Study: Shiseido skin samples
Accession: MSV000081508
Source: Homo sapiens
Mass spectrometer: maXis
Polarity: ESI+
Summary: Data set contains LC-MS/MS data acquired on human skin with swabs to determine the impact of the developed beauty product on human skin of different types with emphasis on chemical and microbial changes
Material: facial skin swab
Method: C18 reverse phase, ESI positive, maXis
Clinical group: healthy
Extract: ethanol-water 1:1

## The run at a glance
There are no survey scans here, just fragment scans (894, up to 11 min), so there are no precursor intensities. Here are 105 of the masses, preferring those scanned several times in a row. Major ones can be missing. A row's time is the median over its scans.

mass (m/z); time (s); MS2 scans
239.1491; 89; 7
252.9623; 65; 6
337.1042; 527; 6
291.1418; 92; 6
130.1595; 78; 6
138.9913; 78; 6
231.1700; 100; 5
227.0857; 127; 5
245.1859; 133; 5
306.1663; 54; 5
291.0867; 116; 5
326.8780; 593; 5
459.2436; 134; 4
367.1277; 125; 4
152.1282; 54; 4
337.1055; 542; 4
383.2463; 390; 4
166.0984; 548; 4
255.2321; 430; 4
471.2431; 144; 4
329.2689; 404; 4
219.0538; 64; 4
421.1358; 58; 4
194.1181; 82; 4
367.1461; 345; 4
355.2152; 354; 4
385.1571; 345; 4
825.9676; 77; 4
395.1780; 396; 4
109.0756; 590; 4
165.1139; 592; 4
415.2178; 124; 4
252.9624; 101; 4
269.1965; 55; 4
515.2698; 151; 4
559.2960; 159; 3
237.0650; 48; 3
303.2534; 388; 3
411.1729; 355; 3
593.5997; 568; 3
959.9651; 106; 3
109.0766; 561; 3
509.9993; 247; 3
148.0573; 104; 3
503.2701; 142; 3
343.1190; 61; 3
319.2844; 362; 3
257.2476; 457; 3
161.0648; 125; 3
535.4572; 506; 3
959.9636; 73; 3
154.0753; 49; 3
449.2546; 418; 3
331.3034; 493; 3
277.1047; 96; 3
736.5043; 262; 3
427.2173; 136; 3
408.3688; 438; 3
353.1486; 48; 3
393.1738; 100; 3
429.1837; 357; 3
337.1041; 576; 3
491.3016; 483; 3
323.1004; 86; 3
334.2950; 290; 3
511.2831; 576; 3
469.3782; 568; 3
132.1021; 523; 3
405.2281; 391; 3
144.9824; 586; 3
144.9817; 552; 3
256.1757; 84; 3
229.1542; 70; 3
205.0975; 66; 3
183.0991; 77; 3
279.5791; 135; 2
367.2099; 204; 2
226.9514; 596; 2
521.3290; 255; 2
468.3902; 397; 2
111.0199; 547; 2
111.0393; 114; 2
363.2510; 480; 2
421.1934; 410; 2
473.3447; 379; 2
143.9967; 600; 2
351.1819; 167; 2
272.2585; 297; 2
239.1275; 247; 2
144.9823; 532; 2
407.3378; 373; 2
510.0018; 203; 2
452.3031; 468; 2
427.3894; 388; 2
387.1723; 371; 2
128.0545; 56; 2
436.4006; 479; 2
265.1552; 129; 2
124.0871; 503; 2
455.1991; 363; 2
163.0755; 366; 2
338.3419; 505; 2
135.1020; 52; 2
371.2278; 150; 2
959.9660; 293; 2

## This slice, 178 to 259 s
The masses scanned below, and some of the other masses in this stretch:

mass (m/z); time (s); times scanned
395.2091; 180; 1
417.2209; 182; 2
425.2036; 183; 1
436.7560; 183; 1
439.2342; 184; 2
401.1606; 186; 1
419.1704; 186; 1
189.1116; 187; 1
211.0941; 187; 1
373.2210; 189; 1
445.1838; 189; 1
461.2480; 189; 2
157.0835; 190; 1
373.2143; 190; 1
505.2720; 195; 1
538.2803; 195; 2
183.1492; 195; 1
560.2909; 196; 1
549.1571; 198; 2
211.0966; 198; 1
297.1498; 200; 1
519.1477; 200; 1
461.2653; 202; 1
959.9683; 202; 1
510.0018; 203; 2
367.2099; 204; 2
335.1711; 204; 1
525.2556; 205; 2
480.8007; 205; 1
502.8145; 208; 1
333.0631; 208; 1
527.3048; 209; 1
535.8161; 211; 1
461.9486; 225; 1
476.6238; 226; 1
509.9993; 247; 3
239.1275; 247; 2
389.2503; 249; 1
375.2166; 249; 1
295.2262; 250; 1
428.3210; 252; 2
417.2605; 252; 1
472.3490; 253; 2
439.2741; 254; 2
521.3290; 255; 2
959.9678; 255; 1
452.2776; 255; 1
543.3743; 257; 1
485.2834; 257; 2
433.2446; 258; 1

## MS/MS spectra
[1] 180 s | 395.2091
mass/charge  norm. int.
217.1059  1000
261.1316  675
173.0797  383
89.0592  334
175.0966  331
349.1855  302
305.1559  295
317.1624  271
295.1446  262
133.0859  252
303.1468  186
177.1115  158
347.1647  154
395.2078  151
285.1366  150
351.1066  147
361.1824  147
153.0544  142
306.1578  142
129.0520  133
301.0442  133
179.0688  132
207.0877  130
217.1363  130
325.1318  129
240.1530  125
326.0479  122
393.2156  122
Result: Mass differences fit C6H6 to 317.1624. Small ions: 89.0592 C4H9O2+. Commonly read as 89.0592 (polyethylene glycol unit), though other structures fit. No formula scored well. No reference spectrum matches.

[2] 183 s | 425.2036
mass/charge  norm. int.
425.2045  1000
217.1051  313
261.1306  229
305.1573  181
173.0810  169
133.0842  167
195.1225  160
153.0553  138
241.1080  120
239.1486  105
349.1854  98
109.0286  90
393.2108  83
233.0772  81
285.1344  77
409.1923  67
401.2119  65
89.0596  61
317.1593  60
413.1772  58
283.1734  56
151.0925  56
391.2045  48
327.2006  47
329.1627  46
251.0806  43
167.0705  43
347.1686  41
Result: Small ions: 89.0596 C4H9O2+. Commonly read as 89.0596 (polyethylene glycol unit), though other structures fit. No formula scored well. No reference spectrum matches.

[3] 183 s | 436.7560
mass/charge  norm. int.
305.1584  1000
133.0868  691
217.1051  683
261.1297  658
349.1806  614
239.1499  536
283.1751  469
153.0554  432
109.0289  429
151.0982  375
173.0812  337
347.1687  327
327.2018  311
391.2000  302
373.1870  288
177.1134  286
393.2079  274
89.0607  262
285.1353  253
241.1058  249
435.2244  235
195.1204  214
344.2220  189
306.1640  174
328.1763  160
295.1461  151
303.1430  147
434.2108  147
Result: Small ions: 89.0607 C4H9O2+. Commonly read as 89.0607 (polyethylene glycol unit), though other structures fit. No formula scored well. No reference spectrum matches.

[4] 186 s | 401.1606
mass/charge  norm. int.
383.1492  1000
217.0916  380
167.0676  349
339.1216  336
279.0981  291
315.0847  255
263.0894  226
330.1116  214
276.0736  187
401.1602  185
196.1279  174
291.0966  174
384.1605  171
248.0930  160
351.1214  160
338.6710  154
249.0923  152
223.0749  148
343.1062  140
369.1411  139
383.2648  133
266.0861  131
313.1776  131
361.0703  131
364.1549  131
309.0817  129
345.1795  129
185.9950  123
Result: Best ion formula, uncertain: C22H25O7+. A better scan would help confirm this.

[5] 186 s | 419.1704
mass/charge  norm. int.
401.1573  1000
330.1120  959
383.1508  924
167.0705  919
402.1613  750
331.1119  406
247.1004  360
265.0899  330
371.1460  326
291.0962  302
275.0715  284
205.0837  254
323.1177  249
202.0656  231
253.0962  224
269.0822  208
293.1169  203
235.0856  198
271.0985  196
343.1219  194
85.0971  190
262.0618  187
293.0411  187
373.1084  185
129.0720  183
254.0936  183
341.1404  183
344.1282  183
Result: Likely syringaresinol, COc1cc(C2OCC3C(c4cc(OC)c(O)c(OC)c4)OCC23)cc(OC)c1O or a close isomer (C22H26O8, [M+H]+). A better scan would help confirm this.
Candidates for C22H26O8 [M+H]+, with the chance of each:
- syringaresinol, COc1cc(C2OCC3C(c4cc(OC)c(O)c(OC)c4)OCC23)cc(OC)c1O (15%)
- none of these (85%)
Assigned peaks:
- 167.0705: C9H11O3+
- 205.0837: C12H13O3+
- 265.0899: C10H17O8+
- 269.0822: C16H13O4+
- 271.0985: C16H15O4+
- 293.1169: C19H17O3+
- 341.1404: C20H21O5+ loss of C2H6O3
- 343.1219: C19H19O6+ loss of C3H8O2
- 371.1460: C21H23O6+ loss of CH4O2
- 383.1508: C22H23O6+ loss of 2 H2O
- 401.1573: C22H25O7+ loss of H2O

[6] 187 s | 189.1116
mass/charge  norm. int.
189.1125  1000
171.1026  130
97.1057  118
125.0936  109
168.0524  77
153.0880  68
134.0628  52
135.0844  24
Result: Ion formula C9H17O4+; adduct and structure open. A better scan would help confirm this.

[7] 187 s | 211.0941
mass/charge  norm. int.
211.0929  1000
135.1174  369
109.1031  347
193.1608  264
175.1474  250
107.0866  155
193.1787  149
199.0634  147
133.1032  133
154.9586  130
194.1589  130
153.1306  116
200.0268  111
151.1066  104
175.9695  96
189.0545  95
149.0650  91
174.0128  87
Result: Small ions: 109.1031 C8H13+. No formula scored well. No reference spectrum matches.

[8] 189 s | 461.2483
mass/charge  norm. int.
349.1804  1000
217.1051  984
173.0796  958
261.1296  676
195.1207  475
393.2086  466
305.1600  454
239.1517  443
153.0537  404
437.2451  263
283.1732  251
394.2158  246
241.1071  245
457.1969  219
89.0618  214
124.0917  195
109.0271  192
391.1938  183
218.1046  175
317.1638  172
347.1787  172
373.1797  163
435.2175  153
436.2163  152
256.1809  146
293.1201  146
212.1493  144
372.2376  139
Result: Candidate ion formulas, none certain: C25H37N2O4S+ 0.12. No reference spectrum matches.

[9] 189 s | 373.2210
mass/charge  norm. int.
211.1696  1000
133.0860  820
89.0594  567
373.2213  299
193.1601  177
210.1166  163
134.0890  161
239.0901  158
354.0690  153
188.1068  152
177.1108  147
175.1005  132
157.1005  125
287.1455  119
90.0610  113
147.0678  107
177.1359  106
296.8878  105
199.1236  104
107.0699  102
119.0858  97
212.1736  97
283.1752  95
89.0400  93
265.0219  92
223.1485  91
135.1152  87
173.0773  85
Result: Ion C19H33O7+, likely [M+H]+ of C19H32O7; structure open. A better scan would help confirm this.
Assigned peaks:
- 89.0400: C7H5+
- 89.0594: C4H9O2+
- 107.0699: C4H11O3+
- 119.0858: C9H11+
- 133.0860: C6H13O3+
- 135.1152: C10H15+
- 157.1005: C12H13+
- 177.1108: C8H17O4+
- 193.1601: C13H21O+
- 211.1696: C13H23O2+
- 223.1485: C17H19+
- 283.1752: C12H27O7+ loss of C7H6
- 373.2213: C19H33O7+ (precursor)

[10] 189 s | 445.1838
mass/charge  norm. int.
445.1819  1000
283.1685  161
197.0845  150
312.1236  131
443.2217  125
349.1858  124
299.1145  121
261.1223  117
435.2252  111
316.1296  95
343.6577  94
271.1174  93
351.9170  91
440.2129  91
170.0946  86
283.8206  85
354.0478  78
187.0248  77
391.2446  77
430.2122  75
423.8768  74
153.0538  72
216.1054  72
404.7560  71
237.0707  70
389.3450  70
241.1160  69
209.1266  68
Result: Best ion formula, uncertain: C22H30NaO8+. This ion alone may not settle the call.

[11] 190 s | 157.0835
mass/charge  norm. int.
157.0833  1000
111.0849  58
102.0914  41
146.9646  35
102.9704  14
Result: Best ion formula, uncertain: C6H14NaO3+. This ion alone may not settle the call.

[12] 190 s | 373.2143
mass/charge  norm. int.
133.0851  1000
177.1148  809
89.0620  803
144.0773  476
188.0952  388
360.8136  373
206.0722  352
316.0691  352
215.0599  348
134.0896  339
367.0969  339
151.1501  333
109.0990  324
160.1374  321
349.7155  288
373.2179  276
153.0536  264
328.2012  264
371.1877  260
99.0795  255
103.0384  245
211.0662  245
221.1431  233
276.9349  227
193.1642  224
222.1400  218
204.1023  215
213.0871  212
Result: Small ions: 151.1501 C11H19+, 103.0384 C4H7O3+. No formula scored well. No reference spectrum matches.

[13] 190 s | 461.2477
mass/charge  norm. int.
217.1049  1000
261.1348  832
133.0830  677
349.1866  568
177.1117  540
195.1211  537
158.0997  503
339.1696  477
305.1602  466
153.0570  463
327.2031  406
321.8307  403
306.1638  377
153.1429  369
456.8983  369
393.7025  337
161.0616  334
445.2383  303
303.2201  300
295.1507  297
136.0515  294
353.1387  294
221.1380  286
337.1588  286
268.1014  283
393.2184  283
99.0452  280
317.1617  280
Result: No formula scored well. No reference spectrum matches.

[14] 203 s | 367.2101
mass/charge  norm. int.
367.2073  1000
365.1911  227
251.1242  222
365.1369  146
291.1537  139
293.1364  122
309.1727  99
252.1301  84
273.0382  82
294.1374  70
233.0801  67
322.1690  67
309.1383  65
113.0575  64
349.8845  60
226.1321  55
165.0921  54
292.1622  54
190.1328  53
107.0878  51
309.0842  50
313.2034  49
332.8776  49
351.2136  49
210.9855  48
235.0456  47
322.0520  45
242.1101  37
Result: Best ion formula, uncertain: C18H32NaO6+. This ion alone may not settle the call.

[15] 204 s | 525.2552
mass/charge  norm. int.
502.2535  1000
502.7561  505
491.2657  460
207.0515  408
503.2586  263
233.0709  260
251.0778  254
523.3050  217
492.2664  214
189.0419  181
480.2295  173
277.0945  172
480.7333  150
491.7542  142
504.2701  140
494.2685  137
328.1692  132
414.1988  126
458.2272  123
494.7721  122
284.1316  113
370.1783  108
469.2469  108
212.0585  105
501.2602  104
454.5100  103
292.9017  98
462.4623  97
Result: Mass differences fit H2S to 491.2657, CH3NO to 480.2295. No formula scored well. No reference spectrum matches.

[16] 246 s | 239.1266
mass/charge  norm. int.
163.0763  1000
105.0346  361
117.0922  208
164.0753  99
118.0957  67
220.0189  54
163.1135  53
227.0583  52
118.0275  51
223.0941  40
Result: Ion C13H19O4+, likely [M+H]+ of C13H18O4; structure open. Class: Benzene and substituted derivatives.
Assigned peaks:
- 105.0346: C7H5O+
- 117.0922: C6H13O2+
- 163.0763: C10H11O2+ loss of C3H8O2
- 163.1135: C11H15O+ loss of C2H4O3
- 223.0941: C12H15O4+ loss of CH4

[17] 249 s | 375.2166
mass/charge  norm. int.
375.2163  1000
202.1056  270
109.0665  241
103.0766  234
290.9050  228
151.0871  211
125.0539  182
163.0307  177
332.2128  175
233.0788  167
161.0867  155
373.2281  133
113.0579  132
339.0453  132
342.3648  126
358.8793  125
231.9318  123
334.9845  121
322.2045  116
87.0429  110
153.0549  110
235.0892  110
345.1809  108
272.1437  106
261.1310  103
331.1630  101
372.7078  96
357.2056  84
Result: Mass differences fit H2O to 357.2056, HNCO to 332.2128. Small ions: 109.0665 C7H9O+, 87.0429 C4H7O2+. No formula scored well. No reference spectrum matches.

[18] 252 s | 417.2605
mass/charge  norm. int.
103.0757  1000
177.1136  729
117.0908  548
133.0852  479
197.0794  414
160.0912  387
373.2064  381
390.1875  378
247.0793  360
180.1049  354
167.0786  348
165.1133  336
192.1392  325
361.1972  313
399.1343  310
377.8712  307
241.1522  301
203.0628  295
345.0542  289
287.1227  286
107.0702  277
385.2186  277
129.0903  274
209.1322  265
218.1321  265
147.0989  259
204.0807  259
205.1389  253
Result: Mass differences fit C4H8 to 361.1972. Candidate ion formulas, none certain: C20H37N2O7+ 0.13. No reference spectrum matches.

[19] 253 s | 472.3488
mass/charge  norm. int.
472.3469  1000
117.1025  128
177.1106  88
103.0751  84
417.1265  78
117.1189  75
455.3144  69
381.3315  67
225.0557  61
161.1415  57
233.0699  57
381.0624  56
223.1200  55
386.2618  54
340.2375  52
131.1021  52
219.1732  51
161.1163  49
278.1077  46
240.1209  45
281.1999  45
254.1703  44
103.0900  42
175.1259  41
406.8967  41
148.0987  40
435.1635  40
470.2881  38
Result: Small ions: 161.1415 C6H17N4O+, 117.1025 C5H13N2O+. No formula scored well. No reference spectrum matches.

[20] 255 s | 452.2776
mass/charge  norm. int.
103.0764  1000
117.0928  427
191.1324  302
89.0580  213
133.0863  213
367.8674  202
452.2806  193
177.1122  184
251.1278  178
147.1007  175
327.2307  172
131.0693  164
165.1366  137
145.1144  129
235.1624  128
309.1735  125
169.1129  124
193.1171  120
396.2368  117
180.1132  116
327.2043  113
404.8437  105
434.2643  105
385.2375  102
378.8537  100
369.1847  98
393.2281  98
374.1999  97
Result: Mass differences fit H2O to 434.2643. Small ions: 117.0928 C6H13O2+, 89.0580 C4H9O2+. Commonly read as 89.0580 (polyethylene glycol unit), though other structures fit. No formula scored well. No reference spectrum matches.

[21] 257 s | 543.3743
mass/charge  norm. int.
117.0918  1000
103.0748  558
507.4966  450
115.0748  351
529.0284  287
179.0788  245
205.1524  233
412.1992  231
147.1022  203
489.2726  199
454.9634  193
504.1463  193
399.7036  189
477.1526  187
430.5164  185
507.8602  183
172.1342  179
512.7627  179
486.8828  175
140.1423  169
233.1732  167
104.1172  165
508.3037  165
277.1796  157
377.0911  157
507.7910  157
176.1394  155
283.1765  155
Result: Small ions: 140.1423 C9H18N+, 104.1172 C4H14N3+. No formula scored well. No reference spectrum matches.

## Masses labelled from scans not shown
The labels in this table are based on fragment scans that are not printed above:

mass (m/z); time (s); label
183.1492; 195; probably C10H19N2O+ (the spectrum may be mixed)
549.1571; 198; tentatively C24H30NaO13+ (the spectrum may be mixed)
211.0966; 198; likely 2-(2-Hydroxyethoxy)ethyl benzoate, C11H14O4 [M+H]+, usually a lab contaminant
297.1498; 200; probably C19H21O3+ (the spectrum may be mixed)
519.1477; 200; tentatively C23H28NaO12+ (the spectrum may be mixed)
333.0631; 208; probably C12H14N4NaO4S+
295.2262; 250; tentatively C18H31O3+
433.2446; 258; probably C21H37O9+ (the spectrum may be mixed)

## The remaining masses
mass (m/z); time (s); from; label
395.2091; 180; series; likely an ethoxylated polymer, in a series 44.026 Da apart in neutral mass
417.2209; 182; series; likely an ethoxylated polymer, in a series 44.026 Da apart in neutral mass
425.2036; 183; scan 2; unknown
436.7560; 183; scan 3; unknown
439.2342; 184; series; likely an ethoxylated polymer, in a series 44.026 Da apart in neutral mass
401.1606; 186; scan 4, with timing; probably [M+H-H2O]+ of the molecule that gives 419.1704 (likely syringaresinol or an isomer)
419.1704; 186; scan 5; likely syringaresinol or an isomer, C22H26O8 [M+H]+
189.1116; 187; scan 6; probably C9H17O4+
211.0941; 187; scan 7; unknown
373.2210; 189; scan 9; probably C19H32O7 [M+H]+
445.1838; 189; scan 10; tentatively C22H30NaO8+
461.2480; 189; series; likely an ethoxylated polymer, in a series 44.026 Da apart in neutral mass
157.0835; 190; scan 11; tentatively C6H14NaO3+
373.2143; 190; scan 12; unknown
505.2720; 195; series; likely an ethoxylated polymer, in a series 44.026 Da apart in neutral mass
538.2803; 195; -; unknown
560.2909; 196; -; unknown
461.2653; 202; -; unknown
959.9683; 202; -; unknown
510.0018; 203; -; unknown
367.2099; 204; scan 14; tentatively C18H32NaO6+
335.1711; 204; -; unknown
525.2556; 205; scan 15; unknown
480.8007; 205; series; likely an ethoxylated polymer, in a series 44.026 Da apart in neutral mass
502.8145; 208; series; likely an ethoxylated polymer, in a series 44.026 Da apart in neutral mass
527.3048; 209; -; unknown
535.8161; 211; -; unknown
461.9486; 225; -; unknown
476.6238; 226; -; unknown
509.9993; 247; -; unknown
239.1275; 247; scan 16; probably C13H18O4 [M+H]+
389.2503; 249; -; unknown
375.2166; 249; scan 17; unknown
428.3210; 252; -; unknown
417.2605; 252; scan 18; unknown
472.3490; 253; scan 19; unknown
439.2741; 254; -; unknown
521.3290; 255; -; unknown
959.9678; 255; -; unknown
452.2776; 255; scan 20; unknown
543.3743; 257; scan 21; unknown
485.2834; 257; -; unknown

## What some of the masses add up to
- At 186 s, 2 masses probably come from one molecule, likely syringaresinol or an isomer (C22H26O8): 419.1704 [M+H]+ and 401.1606 [M+H-H2O]+.